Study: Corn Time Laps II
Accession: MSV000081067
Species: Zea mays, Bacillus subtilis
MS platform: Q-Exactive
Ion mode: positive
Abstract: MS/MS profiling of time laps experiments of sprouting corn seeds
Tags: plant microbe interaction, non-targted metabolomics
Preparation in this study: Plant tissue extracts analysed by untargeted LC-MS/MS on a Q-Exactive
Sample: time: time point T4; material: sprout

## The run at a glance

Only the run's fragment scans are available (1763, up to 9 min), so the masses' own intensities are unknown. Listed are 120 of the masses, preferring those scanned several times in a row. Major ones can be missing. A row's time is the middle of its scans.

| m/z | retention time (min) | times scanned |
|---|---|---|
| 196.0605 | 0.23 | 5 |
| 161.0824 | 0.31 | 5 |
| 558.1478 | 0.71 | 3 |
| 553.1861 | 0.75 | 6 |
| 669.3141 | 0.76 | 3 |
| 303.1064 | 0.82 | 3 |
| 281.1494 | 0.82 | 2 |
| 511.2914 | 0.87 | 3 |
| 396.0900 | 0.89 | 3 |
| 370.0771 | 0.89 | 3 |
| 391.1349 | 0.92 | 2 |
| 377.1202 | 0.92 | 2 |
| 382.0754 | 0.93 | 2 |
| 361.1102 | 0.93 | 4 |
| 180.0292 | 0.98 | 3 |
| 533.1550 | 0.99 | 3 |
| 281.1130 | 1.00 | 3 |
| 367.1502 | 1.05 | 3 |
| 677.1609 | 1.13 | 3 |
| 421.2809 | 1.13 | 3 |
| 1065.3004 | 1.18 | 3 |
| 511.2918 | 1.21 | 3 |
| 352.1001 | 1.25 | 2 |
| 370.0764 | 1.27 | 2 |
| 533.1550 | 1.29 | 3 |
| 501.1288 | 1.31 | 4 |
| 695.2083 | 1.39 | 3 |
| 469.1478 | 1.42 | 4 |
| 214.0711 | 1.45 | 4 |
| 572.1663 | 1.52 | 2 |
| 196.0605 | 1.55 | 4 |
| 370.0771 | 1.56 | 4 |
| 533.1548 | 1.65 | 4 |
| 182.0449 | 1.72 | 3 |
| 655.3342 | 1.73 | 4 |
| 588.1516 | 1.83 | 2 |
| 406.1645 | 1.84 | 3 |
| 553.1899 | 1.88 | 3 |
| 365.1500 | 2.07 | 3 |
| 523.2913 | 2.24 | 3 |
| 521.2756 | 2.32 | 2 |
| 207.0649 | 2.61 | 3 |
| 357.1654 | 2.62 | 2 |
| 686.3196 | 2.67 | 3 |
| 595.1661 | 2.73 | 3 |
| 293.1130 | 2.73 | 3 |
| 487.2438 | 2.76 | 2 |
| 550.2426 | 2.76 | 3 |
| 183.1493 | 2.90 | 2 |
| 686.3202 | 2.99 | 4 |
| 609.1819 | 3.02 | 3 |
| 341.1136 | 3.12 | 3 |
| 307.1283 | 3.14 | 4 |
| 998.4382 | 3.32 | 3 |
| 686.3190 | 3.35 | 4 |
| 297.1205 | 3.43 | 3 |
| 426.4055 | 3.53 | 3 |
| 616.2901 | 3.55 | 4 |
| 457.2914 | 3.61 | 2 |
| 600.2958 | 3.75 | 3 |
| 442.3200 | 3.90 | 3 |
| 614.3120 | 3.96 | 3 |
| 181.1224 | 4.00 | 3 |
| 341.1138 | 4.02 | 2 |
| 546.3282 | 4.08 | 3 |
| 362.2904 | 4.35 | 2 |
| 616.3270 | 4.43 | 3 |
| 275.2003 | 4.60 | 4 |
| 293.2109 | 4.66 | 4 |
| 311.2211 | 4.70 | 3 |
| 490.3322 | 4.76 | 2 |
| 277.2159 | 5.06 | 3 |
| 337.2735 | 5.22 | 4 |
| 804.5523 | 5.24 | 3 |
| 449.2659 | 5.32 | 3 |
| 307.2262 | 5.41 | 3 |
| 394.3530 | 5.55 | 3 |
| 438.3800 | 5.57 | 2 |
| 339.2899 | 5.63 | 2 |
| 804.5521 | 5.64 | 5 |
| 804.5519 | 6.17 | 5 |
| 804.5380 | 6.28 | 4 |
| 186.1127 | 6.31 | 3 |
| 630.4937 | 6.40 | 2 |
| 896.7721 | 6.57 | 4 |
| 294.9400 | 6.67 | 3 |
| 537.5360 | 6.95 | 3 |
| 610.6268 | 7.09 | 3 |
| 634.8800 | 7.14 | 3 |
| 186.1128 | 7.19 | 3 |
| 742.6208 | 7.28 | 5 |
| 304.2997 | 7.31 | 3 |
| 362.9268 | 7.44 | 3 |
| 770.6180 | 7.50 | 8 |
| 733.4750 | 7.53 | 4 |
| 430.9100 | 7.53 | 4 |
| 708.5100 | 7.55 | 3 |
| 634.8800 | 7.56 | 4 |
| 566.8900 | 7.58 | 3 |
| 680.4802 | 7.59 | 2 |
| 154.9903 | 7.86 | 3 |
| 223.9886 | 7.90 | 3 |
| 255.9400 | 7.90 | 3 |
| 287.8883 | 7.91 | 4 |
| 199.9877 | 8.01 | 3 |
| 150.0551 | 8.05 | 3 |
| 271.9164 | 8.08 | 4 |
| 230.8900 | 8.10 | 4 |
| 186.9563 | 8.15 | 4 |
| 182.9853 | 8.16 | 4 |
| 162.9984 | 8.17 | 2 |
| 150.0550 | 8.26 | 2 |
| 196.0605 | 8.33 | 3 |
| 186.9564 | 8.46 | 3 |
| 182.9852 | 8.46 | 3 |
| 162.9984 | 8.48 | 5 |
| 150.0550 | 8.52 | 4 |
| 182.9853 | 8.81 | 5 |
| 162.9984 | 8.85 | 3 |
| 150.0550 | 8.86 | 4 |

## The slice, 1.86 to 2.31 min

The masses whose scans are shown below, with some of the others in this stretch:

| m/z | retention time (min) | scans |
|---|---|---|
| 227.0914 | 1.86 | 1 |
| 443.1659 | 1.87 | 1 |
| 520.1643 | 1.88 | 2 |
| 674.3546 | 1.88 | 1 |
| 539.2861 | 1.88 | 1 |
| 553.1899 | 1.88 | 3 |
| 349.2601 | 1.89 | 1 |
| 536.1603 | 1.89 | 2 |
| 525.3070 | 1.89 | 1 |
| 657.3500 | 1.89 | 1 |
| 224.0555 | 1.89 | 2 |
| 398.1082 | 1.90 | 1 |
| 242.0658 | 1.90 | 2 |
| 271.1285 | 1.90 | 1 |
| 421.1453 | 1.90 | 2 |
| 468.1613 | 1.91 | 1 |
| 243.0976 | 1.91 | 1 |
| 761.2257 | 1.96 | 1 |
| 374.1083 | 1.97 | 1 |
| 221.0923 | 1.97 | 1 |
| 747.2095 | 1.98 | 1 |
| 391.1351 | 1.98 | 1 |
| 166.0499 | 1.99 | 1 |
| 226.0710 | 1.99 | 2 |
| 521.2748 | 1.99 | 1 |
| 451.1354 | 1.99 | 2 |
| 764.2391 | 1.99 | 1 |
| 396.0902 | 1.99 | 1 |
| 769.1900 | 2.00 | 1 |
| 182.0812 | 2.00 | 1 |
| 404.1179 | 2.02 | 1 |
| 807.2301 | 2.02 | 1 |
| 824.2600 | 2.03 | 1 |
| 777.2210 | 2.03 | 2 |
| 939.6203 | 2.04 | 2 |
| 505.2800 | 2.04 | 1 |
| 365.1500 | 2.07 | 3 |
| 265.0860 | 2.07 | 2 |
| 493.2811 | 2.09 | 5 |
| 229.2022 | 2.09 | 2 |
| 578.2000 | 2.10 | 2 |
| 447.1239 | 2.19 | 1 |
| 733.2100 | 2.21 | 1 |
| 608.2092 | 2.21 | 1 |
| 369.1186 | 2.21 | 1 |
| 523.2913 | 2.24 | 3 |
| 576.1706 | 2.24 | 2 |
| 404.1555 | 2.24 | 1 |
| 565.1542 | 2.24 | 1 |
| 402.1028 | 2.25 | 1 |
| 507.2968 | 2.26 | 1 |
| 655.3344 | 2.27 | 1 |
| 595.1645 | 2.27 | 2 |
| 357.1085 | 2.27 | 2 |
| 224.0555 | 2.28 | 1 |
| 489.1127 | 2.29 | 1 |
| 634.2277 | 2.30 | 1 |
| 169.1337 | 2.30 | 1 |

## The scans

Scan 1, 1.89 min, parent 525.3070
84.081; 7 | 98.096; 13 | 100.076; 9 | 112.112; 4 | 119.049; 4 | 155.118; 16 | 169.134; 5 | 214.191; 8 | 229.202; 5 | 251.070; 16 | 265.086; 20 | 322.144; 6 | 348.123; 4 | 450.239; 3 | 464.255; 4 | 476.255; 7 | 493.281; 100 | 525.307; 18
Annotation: C29H41N4O5+; most likely C29H40N4O5 as [M+H]+. No structure assigned. (p = 0.96).
Annotated peaks:
- 84.081: C5H10N+
- 98.096: C6H12N+
- 100.076: C5H10NO+
- 112.112: C7H14N+
- 155.118: C8H15N2O+
- 169.134: C9H17N2O+
- 214.191: C11H24N3O+
- 229.202: C11H25N4O+
- 251.070: C16H11O3+
- 265.086: C17H13O3+
- 322.144: C20H20NO3+
- 476.255: C28H34N3O4+
- 493.281: C28H37N4O4+ (loss of CH4O)
- 525.307: C29H41N4O5+ (precursor)

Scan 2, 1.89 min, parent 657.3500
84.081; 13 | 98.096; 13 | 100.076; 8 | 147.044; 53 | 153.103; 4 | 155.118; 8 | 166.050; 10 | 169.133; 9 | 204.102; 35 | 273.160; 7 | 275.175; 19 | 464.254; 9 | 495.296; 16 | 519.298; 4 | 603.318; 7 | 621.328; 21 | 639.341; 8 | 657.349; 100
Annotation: Ion formula probably C34H49N4O9+. This scan alone may not settle the call. (p = 0.72).
Annotated peaks:
- 84.081: C5H10N+
- 98.096: C6H12N+
- 100.076: C5H10NO+
- 147.044: C9H7O2+
- 155.118: C8H15N2O+
- 166.050: C8H8NO3+
- 169.133: C9H17N2O+
- 204.102: C12H14NO2+
- 273.160: C16H21N2O2+
- 275.175: C16H23N2O2+
- 464.254: C27H34N3O4+
- 495.296: C28H39N4O4+
- 603.318: C34H43N4O6+ (loss of 3 H2O)
- 621.328: C34H45N4O7+ (loss of 2 H2O)
- 639.341: C34H47N4O8+ (loss of H2O)
- 657.349: C34H49N4O9+ (precursor)

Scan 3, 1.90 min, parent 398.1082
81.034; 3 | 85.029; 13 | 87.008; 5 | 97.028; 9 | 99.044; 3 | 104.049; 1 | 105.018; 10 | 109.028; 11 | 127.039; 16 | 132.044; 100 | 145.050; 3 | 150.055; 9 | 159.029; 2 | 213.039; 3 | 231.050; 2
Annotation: Composition C17H20NO10+; not identified further. (p = 0.99). Class: Organooxygen compounds.
Annotated peaks:
- 85.029: C4H5O2+
- 87.008: C3H3O3+
- 97.028: C5H5O2+
- 105.018: C3H5O4+
- 109.028: C6H5O2+
- 127.039: C6H7O3+
- 132.044: C8H6NO+
- 150.055: C8H8NO2+

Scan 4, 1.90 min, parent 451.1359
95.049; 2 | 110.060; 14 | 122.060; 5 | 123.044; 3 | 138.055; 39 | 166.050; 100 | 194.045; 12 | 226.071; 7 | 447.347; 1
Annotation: Ion formula probably C20H23N2O10+. (p = 0.72).
Annotated peaks:
- 110.060: C6H8NO+
- 122.060: C7H8NO+
- 138.055: C7H8NO2+
- 166.050: C8H8NO3+
- 194.045: C9H8NO4+
- 226.071: C10H12NO5+

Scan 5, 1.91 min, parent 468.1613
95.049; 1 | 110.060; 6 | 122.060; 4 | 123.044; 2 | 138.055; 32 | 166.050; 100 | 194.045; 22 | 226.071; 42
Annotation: Ion formula probably C20H26N3O10+. This ion alone may not settle the call. (p = 0.69).
Annotated peaks:
- 110.060: C6H8NO+
- 138.055: C7H8NO2+
- 166.050: C8H8NO3+
- 194.045: C9H8NO4+
- 226.071: C10H12NO5+

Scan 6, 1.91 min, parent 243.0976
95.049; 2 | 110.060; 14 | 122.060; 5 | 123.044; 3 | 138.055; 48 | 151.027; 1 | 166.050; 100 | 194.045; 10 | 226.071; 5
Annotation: C10H15N2O5+; most likely C10H11NO5 as [M+NH4]+. No structure assigned. (p = 0.98).
Annotated peaks:
- 110.060: C6H8NO+
- 122.060: C7H8NO+
- 138.055: C7H8NO2+
- 166.050: C8H8NO3+ (loss of C2H7NO2)
- 194.045: C9H8NO4+
- 226.071: C10H12NO5+ (loss of NH3)
Chance of each structure for C10H11NO5 [M+NH4]+:
- HDMBOA, COc1ccc2c(c1)OC(O)C(=O)N2OC (0.19)
- COC(=O)C(=O)Nc1cc(OC)ccc1O (in silico) (0.03)
- other (0.78)

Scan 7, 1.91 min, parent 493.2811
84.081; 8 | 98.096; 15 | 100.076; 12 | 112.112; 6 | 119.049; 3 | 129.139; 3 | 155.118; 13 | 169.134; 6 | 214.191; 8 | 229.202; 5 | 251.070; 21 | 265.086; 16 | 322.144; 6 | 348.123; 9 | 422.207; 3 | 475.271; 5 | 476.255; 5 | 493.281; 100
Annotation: Tentatively O=C1C2c3cc(ccc3OC2c2ccc(O)cc2)C2CC(O)=NCCCN1CCCCNCCCN2 or a related isomer (C28H36N4O4, [M+H]+). (p = 0.50).
Annotated peaks:
- 84.081: C5H10N+
- 98.096: C6H12N+
- 100.076: C5H10NO+
- 112.112: C7H14N+
- 119.049: C8H7O+
- 129.139: C7H17N2+
- 155.118: C8H15N2O+
- 169.134: C9H17N2O+
- 214.191: C11H24N3O+
- 229.202: C11H25N4O+
- 251.070: C16H11O3+
- 265.086: C17H13O3+
- 322.144: C20H20NO3+
- 348.123: C21H18NO4+
- 422.207: C24H28N3O4+ (loss of C4H9N)
- 475.271: C28H35N4O3+ (loss of H2O)
- 476.255: C28H34N3O4+ (loss of NH3)
- 493.281: C28H37N4O4+ (precursor)
Chance of each structure for C28H36N4O4 [M+H]+:
- O=C1C2c3cc(ccc3OC2c2ccc(O)cc2)C2CC(O)=NCCCN1CCCCNCCCN2 (0.28)
- O=C1CC2NCCCNCCCCN(CCCN1)C(=O)C=Cc1ccc(O)c(c1)Oc1ccc2cc1 (0.17)
- O=C1CC2NCCCCNCCCN(CCCN1)C(=O)C1c3cc2ccc3OC1c1ccc(O)cc1 (0.05)
- O=C1CC2NCCCNCCCCN(CCCN1)C(=O)C1c3c(cccc32)OC1c1ccc(O)cc1 (0.04)
- other (0.46)

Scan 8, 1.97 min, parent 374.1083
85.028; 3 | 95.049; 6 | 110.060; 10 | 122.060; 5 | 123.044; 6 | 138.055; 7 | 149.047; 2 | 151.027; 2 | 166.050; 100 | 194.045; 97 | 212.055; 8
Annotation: C15H19NO10, [M+H]+: DIMBOA + O-Hex or an isomer (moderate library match). COc1ccc2c(c1)OC(OC1OC(CO)C(O)C(O)C1O)C(=O)N2O.
Annotated peaks:
- 85.028: C4H5O2+
- 95.049: C6H7O+
- 110.060: C6H8NO+
- 122.060: C7H8NO+
- 138.055: C7H8NO2+
- 166.050: C8H8NO3+
- 194.045: C9H8NO4+
- 212.055: C9H10NO5+

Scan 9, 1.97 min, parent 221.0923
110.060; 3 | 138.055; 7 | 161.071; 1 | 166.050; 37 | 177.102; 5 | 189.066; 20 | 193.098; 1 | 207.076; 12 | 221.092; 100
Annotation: C11H13N2O3+; most likely C11H12N2O3 as [M+H]+. No structure assigned. (p = 0.94).
Annotated peaks:
- 110.060: C6H8NO+
- 138.055: C7H8NO2+ (loss of C4H5NO)
- 166.050: C8H8NO3+ (loss of C3H5N)
- 177.102: C10H13N2O+ (loss of CO2)
- 189.066: C10H9N2O2+ (loss of CH4O)
- 207.076: C10H11N2O3+ (loss of CH2)
- 221.092: C11H13N2O3+ (precursor)

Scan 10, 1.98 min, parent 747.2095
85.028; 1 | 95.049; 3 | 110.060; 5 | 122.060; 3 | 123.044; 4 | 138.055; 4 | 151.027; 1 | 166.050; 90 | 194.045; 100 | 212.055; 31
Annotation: Comes out with scan 8, and together they fit one molecule, C15H19NO10, as [M+H]+ there and [2M+H]+ here. That would make the ion C30H39N2O20+.
Annotated peaks:
- 110.060: C6H8NO+
- 138.055: C7H8NO2+
- 166.050: C8H8NO3+
- 194.045: C9H8NO4+
- 212.055: C9H10NO5+

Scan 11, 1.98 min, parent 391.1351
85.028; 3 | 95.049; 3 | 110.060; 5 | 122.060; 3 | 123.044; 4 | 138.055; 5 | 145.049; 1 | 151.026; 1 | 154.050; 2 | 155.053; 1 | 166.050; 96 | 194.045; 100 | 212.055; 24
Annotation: Comes out with scan 8, and together they fit one molecule, C15H19NO10, as [M+H]+ there and [M+NH4]+ here. [M+NH4]+ of C15H19NO10; probably DIMBOA + O-Hex, COc1ccc2c(c1)OC(OC1OC(CO)C(O)C(O)C1O)C(=O)N2O or a near isomer. (p = 0.90). Class: Organooxygen compounds.
Annotated peaks:
- 110.060: C6H8NO+
- 123.044: C7H7O2+
- 138.055: C7H8NO2+
- 166.050: C8H8NO3+
- 194.045: C9H8NO4+
- 212.055: C9H10NO5+

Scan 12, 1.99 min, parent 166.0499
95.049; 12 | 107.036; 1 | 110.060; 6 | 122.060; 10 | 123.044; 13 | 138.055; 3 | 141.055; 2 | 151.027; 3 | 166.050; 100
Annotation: Formula C8H7NO3, ion [M+H]+. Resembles Coixol (COc1ccc2[nH]c(=O)oc2c1) but not peak for peak; possibly an isomer. Class: Organoheterocyclic compounds / Benzoxazoles.
Annotated peaks:
- 95.049: C6H7O+ (loss of C2HNO2)
- 110.060: C6H8NO+ (loss of C2O2)
- 122.060: C7H8NO+ (loss of CO2)
- 123.044: C7H7O2+ (loss of HNCO)
- 138.055: C7H8NO2+ (loss of CO)
- 151.027: C7H5NO3+•
- 166.050: C8H8NO3+ (precursor)

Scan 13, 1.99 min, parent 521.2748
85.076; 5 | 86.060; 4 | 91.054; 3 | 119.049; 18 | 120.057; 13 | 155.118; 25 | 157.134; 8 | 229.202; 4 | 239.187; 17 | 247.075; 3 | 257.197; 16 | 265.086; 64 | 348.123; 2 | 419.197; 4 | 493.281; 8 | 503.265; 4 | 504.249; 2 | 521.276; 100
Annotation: Ion formula probably C29H37N4O5+. (p = 0.63).
Annotated peaks:
- 85.076: C4H9N2+
- 86.060: C4H8NO+
- 91.054: C7H7+
- 119.049: C8H7O+
- 120.057: C8H8O+•
- 155.118: C8H15N2O+
- 157.134: C8H17N2O+
- 229.202: C11H25N4O+
- 239.187: C12H23N4O+
- 257.197: C12H25N4O2+
- 265.086: C17H13O3+
- 419.197: C25H27N2O4+
- 493.281: C28H37N4O4+ (loss of CO)
- 503.265: C29H35N4O4+ (loss of H2O)
- 521.276: C29H37N4O5+ (precursor)

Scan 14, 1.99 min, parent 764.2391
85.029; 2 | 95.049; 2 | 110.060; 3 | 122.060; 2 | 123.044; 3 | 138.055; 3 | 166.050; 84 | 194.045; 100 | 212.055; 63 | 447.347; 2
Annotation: Elutes with scan 11, and together they fit one molecule, C15H19NO10, as [M+NH4]+ there and [2M+NH4]+ here. The ion is then C30H42N3O20+.
Annotated peaks:
- 166.050: C8H8NO3+
- 194.045: C9H8NO4+
- 212.055: C9H10NO5+

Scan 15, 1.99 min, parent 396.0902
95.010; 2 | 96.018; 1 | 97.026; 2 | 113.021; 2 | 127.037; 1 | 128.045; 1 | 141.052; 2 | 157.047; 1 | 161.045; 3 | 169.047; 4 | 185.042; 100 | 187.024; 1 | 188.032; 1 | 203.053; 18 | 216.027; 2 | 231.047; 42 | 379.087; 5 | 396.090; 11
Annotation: Appears at about the same time as scan 11, and the two masses fit one molecule, C15H19NO10, as [M+NH4]+ there and [M+Na]+ here. [M+Na]+ of C15H19NO10; probably DIMBOA + O-Hex, COc1ccc2c(c1)OC(OC1OC(CO)C(O)C(O)C1O)C(=O)N2O or a near isomer. (p = 0.86).
Annotated peaks:
- 185.042: C6H10NaO5+
- 203.053: C6H12NaO6+
- 231.047: C7H12NaO7+
- 396.090: C15H19NNaO10+ (precursor)

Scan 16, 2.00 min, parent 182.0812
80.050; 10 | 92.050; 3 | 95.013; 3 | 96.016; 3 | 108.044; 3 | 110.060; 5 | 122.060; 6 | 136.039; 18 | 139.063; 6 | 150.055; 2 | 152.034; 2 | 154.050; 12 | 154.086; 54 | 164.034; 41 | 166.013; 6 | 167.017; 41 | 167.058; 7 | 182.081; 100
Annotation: C9H12NO3+; most likely C9H11NO3 as [M+H]+. No structure assigned. (p = 0.84).
Annotated peaks:
- 80.050: C5H6N+
- 92.050: C6H6N+ (loss of C3H6O3)
- 95.013: C5H3O2+ (loss of C4H9NO)
- 108.044: C6H6NO+ (loss of C3H6O2)
- 110.060: C6H8NO+ (loss of C3H4O2)
- 122.060: C7H8NO+ (loss of C2H4O2)
- 136.039: C7H6NO2+ (loss of C2H6O)
- 139.063: C7H9NO2+•
- 150.055: C8H8NO2+ (loss of CH4O)
- 154.050: C7H8NO3+ (loss of C2H4)
- 154.086: C8H12NO2+ (loss of CO)
- 167.058: C8H9NO3+•
- 182.081: C9H12NO3+ (precursor)
Chance of each structure for C9H11NO3 [M+H]+:
- 4-amino-2,5-dimethoxybenzaldehyde, COc1cc(C=O)c(OC)cc1N (0.05)
- 4-amino-2,6-dimethoxybenzaldehyde, COc1cc(N)cc(OC)c1C=O (0.04)
- 2-amino-4,5-dimethoxybenzaldehyde, COc1cc(N)c(C=O)cc1OC (0.04)
- other (0.87)

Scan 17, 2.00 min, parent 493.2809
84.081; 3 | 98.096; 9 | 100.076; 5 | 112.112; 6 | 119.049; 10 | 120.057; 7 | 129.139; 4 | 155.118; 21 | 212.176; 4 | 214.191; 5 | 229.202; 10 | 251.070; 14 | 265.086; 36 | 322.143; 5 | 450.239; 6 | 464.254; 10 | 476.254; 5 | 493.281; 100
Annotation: Tentatively O=C1C2c3cc(ccc3OC2c2ccc(O)cc2)C2CC(O)=NCCCN1CCCCNCCCN2 or a related isomer (C28H36N4O4, [M+H]+). (p = 0.52). Class: 2-arylbenzofuran flavonoids.
Annotated peaks:
- 84.081: C5H10N+
- 98.096: C6H12N+
- 100.076: C5H10NO+
- 112.112: C7H14N+
- 119.049: C8H7O+
- 120.057: C8H8O+•
- 129.139: C7H17N2+
- 155.118: C8H15N2O+
- 212.176: C11H22N3O+
- 214.191: C11H24N3O+
- 229.202: C11H25N4O+
- 251.070: C16H11O3+
- 265.086: C17H13O3+
- 322.143: C20H20NO3+
- 450.239: C26H32N3O4+ (loss of C2H5N)
- 464.254: C27H34N3O4+ (loss of CH3N)
- 476.254: C28H34N3O4+ (loss of NH3)
- 493.281: C28H37N4O4+ (precursor)
Chance of each structure for C28H36N4O4 [M+H]+:
- O=C1C2c3cc(ccc3OC2c2ccc(O)cc2)C2CC(O)=NCCCN1CCCCNCCCN2 (0.35)
- O=C1CC2NCCCNCCCCN(CCCN1)C(=O)C=Cc1ccc(O)c(c1)Oc1ccc2cc1 (0.12)
- O=C1CC2NCCCNCCCCN(CCCN1)C(=O)C1c3c(cccc32)OC1c1ccc(O)cc1 (0.11)
- O=C1CC2NCCCCNCCCN(CCCN1)C(=O)C1c3cc2ccc3OC1c1ccc(O)cc1 (0.06)
- other (0.36)

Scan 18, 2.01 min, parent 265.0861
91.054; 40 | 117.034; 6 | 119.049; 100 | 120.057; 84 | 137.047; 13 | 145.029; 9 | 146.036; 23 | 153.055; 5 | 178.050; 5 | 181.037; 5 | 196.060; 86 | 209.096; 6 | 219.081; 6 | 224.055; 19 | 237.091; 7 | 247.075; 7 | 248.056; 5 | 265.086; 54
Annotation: Ion formula probably C17H13O3+. This scan alone may not settle the call. (p = 0.86).
Annotated peaks:
- 91.054: C7H7+
- 117.034: C8H5O+
- 119.049: C8H7O+
- 120.057: C8H8O+•
- 145.029: C9H5O2+
- 146.036: C9H6O2+•
- 209.096: C15H13O+ (loss of C2O2)
- 219.081: C16H11O+ (loss of CH2O2)
- 237.091: C16H13O2+ (loss of CO)
- 247.075: C17H11O2+ (loss of H2O)
- 265.086: C17H13O3+ (precursor)

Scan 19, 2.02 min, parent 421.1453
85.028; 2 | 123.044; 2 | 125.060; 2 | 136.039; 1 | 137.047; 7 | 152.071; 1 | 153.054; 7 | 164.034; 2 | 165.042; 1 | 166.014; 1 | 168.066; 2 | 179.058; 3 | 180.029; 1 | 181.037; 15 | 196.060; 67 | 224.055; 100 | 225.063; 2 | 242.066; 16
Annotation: [M+NH4]+ of C16H21NO11; probably COc1ccc2c(c1OC)OC(OC1OC(CO)C(O)C(O)C1O)C(=O)N2O or a near isomer. (p = 0.72). Class: Organooxygen compounds.
Annotated peaks:
- 153.054: C8H9O3+
- 181.037: C8H7NO4+•
- 196.060: C9H10NO4+
- 224.055: C10H10NO5+
- 242.066: C10H12NO6+

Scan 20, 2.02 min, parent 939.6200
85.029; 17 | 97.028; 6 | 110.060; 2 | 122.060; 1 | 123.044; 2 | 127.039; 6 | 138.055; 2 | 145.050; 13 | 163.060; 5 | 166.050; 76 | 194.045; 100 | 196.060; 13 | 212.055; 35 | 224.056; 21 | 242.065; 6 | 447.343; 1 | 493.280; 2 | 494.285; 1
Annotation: Small ions: 127.039 C6H7O3+, 97.028 C5H5O2+, 85.029 C4H5O2+. No confident formula. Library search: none.

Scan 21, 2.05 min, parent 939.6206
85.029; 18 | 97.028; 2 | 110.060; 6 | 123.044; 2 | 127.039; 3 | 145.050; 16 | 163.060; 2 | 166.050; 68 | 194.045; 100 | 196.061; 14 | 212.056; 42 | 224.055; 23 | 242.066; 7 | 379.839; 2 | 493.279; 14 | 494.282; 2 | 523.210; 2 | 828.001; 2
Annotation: Small ions: 110.060 C6H8NO+, 85.029 C4H5O2+. No confident formula. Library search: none.

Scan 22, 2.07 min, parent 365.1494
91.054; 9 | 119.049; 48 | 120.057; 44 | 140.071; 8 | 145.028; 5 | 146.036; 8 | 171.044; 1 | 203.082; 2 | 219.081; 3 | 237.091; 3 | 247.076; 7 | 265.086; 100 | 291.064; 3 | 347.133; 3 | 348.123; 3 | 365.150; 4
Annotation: Formula candidates: C21H21N2O4+, score 0.81. If right, neutral C21H20N2O4, [M+H]+. If C21H21N2O4+: assigned ions: 265.086 C17H13O3+, 247.076 C17H11O2+, 145.028 C9H5O2+, 140.071 C7H10NO2+, 119.049 C8H7O+, 91.054 C7H7+. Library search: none.

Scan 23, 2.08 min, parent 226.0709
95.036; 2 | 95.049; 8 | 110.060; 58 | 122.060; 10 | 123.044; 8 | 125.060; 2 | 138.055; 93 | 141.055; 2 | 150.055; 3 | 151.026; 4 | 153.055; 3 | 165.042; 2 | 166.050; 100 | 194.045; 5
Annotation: Appears at about the same time as scan 6, and together they fit one molecule, C10H11NO5, as [M+NH4]+ there and [M+H]+ here. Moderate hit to HDMBOA, COc1ccc2c(c1)OC(O)C(=O)N2OC; C10H11NO5 as [M+H]+. The formula is firmer than the structure. Class: Organoheterocyclic compounds / Benzoxazines.
Annotated peaks:
- 110.060: C6H8NO+
- 122.060: C7H8NO+
- 138.055: C7H8NO2+ (loss of C3H4O3)
- 150.055: C8H8NO2+ (loss of C2H4O3)
- 166.050: C8H8NO3+ (loss of C2H4O2)

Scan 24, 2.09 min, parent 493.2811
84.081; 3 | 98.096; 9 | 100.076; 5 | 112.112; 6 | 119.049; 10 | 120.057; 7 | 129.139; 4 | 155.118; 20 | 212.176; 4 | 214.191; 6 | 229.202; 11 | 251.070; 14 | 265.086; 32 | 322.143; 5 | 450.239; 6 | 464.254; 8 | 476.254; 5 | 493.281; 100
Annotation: Tentatively O=C1C2c3cc(ccc3OC2c2ccc(O)cc2)C2CC(O)=NCCCN1CCCCNCCCN2 or a related isomer (C28H36N4O4, [M+H]+). (p = 0.52). Class: 2-arylbenzofuran flavonoids.
Annotated peaks:
- 84.081: C5H10N+
- 98.096: C6H12N+
- 100.076: C5H10NO+
- 112.112: C7H14N+
- 119.049: C8H7O+
- 120.057: C8H8O+•
- 129.139: C7H17N2+
- 155.118: C8H15N2O+
- 212.176: C11H22N3O+
- 214.191: C11H24N3O+
- 229.202: C11H25N4O+
- 251.070: C16H11O3+
- 265.086: C17H13O3+
- 322.143: C20H20NO3+
- 450.239: C26H32N3O4+ (loss of C2H5N)
- 464.254: C27H34N3O4+ (loss of CH3N)
- 476.254: C28H34N3O4+ (loss of NH3)
- 493.281: C28H37N4O4+ (precursor)
Chance of each structure for C28H36N4O4 [M+H]+:
- O=C1C2c3cc(ccc3OC2c2ccc(O)cc2)C2CC(O)=NCCCN1CCCCNCCCN2 (0.35)
- O=C1CC2NCCCNCCCCN(CCCN1)C(=O)C=Cc1ccc(O)c(c1)Oc1ccc2cc1 (0.12)
- O=C1CC2NCCCNCCCCN(CCCN1)C(=O)C1c3c(cccc32)OC1c1ccc(O)cc1 (0.11)
- O=C1CC2NCCCCNCCCN(CCCN1)C(=O)C1c3cc2ccc3OC1c1ccc(O)cc1 (0.06)
- other (0.36)

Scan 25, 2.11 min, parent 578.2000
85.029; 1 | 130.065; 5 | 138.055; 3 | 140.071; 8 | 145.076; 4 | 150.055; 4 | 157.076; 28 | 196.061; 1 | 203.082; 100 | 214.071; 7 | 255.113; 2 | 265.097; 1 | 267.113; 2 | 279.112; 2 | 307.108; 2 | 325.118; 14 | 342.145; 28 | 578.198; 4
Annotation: Small ions: 157.076 C10H9N2+, 140.071 C7H10NO2+, 130.065 C9H8N+. No confident formula. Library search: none.

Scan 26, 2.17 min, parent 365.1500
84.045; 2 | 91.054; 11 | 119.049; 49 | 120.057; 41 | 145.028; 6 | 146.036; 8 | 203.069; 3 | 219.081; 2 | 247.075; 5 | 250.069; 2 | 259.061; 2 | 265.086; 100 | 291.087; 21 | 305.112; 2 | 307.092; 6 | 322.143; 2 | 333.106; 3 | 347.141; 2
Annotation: Ion formula probably C16H26N2NaO4S+. This ion alone may not settle the call. (p = 0.71).
Annotated peaks:
- 91.054: C7H7+
- 119.049: C8H7O+
- 120.057: C8H8O+•
- 145.028: C9H5O2+
- 265.086: C12H18NaO3S+

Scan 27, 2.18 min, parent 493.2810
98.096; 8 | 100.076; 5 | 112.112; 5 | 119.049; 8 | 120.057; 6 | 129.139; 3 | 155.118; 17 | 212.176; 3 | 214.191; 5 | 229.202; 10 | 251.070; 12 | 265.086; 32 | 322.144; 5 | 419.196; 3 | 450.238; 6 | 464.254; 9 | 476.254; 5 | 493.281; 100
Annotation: Tentatively O=C1C2c3cc(ccc3OC2c2ccc(O)cc2)C2CC(O)=NCCCN1CCCCNCCCN2 or a related isomer (C28H36N4O4, [M+H]+). (p = 0.52). Class: 2-arylbenzofuran flavonoids.
Annotated peaks:
- 98.096: C6H12N+
- 100.076: C5H10NO+
- 112.112: C7H14N+
- 119.049: C8H7O+
- 120.057: C8H8O+•
- 129.139: C7H17N2+
- 155.118: C8H15N2O+
- 212.176: C11H22N3O+
- 214.191: C11H24N3O+
- 229.202: C11H25N4O+
- 251.070: C16H11O3+
- 265.086: C17H13O3+
- 322.144: C20H20NO3+
- 419.196: C25H27N2O4+ (loss of C3H10N2)
- 450.238: C26H32N3O4+ (loss of C2H5N)
- 464.254: C27H34N3O4+ (loss of CH3N)
- 476.254: C28H34N3O4+ (loss of NH3)
- 493.281: C28H37N4O4+ (precursor)
Chance of each structure for C28H36N4O4 [M+H]+:
- O=C1C2c3cc(ccc3OC2c2ccc(O)cc2)C2CC(O)=NCCCN1CCCCNCCCN2 (0.35)
- O=C1CC2NCCCNCCCCN(CCCN1)C(=O)C=Cc1ccc(O)c(c1)Oc1ccc2cc1 (0.12)
- O=C1CC2NCCCNCCCCN(CCCN1)C(=O)C1c3c(cccc32)OC1c1ccc(O)cc1 (0.11)
- O=C1CC2NCCCCNCCCN(CCCN1)C(=O)C1c3cc2ccc3OC1c1ccc(O)cc1 (0.06)
- other (0.36)

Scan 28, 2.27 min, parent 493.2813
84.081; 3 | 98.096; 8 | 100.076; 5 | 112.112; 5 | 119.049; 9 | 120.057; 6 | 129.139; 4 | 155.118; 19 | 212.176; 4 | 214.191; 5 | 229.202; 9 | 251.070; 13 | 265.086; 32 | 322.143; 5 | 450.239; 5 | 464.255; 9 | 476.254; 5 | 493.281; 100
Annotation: Tentatively O=C1C2c3cc(ccc3OC2c2ccc(O)cc2)C2CC(O)=NCCCN1CCCCNCCCN2 or a related isomer (C28H36N4O4, [M+H]+). (p = 0.52).
Annotated peaks:
- 84.081: C5H10N+
- 98.096: C6H12N+
- 100.076: C5H10NO+
- 112.112: C7H14N+
- 119.049: C8H7O+
- 120.057: C8H8O+•
- 129.139: C7H17N2+
- 155.118: C8H15N2O+
- 212.176: C11H22N3O+
- 214.191: C11H24N3O+
- 229.202: C11H25N4O+
- 251.070: C16H11O3+
- 265.086: C17H13O3+
- 322.143: C20H20NO3+
- 450.239: C26H32N3O4+ (loss of C2H5N)
- 464.255: C27H34N3O4+ (loss of CH3N)
- 476.254: C28H34N3O4+ (loss of NH3)
- 493.281: C28H37N4O4+ (precursor)
Chance of each structure for C28H36N4O4 [M+H]+:
- O=C1C2c3cc(ccc3OC2c2ccc(O)cc2)C2CC(O)=NCCCN1CCCCNCCCN2 (0.35)
- O=C1CC2NCCCNCCCCN(CCCN1)C(=O)C=Cc1ccc(O)c(c1)Oc1ccc2cc1 (0.12)
- O=C1CC2NCCCNCCCCN(CCCN1)C(=O)C1c3c(cccc32)OC1c1ccc(O)cc1 (0.11)
- O=C1CC2NCCCCNCCCN(CCCN1)C(=O)C1c3cc2ccc3OC1c1ccc(O)cc1 (0.06)
- other (0.36)

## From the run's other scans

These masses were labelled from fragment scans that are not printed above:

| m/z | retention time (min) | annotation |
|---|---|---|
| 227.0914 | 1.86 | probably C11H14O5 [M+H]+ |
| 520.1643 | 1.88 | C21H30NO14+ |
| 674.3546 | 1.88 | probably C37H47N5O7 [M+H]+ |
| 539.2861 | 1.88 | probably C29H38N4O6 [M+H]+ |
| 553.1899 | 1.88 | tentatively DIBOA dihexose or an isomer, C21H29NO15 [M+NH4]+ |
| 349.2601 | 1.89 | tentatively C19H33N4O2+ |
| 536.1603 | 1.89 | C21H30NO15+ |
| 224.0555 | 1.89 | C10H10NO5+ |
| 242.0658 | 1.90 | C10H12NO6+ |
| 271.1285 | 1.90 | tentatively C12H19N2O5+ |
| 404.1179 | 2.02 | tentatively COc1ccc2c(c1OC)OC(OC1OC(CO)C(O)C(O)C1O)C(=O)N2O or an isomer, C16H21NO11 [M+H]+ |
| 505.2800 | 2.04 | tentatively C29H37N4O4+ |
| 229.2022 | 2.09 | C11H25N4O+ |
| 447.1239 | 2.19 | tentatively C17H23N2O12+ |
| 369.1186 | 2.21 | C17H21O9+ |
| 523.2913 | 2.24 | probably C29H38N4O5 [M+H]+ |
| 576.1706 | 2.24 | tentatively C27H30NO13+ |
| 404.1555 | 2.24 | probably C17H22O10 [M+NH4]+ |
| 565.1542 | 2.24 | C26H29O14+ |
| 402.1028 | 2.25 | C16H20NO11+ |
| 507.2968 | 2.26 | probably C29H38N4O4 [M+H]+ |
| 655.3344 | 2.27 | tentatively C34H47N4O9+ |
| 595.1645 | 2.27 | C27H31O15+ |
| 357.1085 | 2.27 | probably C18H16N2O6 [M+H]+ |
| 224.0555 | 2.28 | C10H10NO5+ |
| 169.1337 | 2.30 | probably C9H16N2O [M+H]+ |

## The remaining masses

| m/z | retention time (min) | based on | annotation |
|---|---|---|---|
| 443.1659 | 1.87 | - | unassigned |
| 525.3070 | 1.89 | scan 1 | probably C29H40N4O5 [M+H]+ |
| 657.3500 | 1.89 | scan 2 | tentatively C34H49N4O9+ |
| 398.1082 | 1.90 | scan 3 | C17H20NO10+ |
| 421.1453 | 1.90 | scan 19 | likely COc1ccc2c(c1OC)OC(OC1OC(CO)C(O)C(O)C1O)C(=O)N2O or an isomer, C16H21NO11 [M+NH4]+ |
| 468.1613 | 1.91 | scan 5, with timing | probably [2M+NH4]+ of the molecule that gives 226.0710 (tentatively HDMBOA or an isomer) |
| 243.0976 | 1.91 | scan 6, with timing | probably [M+NH4]+ of the molecule that gives 226.0710 (tentatively HDMBOA or an isomer) |
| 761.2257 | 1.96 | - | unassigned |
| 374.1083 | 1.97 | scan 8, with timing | probably [M+H]+ of the molecule that gives 391.1351 (likely DIMBOA + O-Hex or an isomer) |
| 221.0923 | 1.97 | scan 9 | probably C11H12N2O3 [M+H]+ |
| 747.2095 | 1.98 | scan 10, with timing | probably [2M+H]+ of the molecule that gives 391.1351 (likely DIMBOA + O-Hex or an isomer) |
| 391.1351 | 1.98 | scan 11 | likely DIMBOA + O-Hex or an isomer, C15H19NO10 [M+NH4]+ |
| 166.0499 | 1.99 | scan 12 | tentatively Coixol or an isomer, C8H7NO3 [M+H]+ |
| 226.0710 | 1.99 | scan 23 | tentatively HDMBOA or an isomer, C10H11NO5 [M+H]+ |
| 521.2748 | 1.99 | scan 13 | tentatively C29H37N4O5+ |
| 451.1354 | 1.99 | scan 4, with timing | probably [2M+H]+ of the molecule that gives 226.0710 (tentatively HDMBOA or an isomer) |
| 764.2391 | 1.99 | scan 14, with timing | probably [2M+NH4]+ of the molecule that gives 391.1351 (likely DIMBOA + O-Hex or an isomer) |
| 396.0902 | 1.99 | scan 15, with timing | probably [M+Na]+ of the molecule that gives 391.1351 (likely DIMBOA + O-Hex or an isomer) |
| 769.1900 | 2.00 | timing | probably [2M+Na]+ of the molecule that gives 391.1351 (likely DIMBOA + O-Hex or an isomer) |
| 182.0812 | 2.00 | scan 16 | probably C9H11NO3 [M+H]+ |
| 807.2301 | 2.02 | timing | probably [2M+H]+ of the molecule that gives 404.1179 (C16H21NO11) |
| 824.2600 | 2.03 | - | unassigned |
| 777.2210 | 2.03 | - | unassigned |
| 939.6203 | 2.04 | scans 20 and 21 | unassigned |
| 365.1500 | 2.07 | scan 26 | tentatively C16H26N2NaO4S+ |
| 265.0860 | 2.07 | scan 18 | tentatively C17H13O3+ |
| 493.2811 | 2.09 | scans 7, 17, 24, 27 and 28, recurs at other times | tentatively O=C1C2c3cc(ccc3OC2c2ccc(O)cc2)C2CC(O)=NCCCN1CCCCNCCCN2 or an isomer, C28H36N4O4 [M+H]+ (perhaps background, or a peak's tail) |
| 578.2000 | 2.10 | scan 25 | unassigned |
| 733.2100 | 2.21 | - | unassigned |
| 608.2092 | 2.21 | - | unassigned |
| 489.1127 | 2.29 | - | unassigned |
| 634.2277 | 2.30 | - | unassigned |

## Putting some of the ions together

- At 1.98 min, 6 masses probably come from one molecule, likely DIMBOA + O-Hex or an isomer (C15H19NO10): 391.1351 [M+NH4]+, 374.1083 [M+H]+, 396.0902 [M+Na]+, 747.2095 [2M+H]+, 769.1900 [2M+Na]+ and 764.2391 [2M+NH4]+.
- At 1.99 min, 4 masses probably come from one molecule, tentatively HDMBOA or an isomer (C10H11NO5): 226.0710 [M+H]+, 243.0976 [M+NH4]+, 451.1354 [2M+H]+ and 468.1613 [2M+NH4]+.
- At 2.02 min, 2 masses probably come from one molecule, tentatively COc1ccc2c(c1OC)OC(OC1OC(CO)C(O)C(O)C1O)C(=O)N2O or an isomer (C16H21NO11): 404.1179 [M+H]+ and 807.2301 [2M+H]+.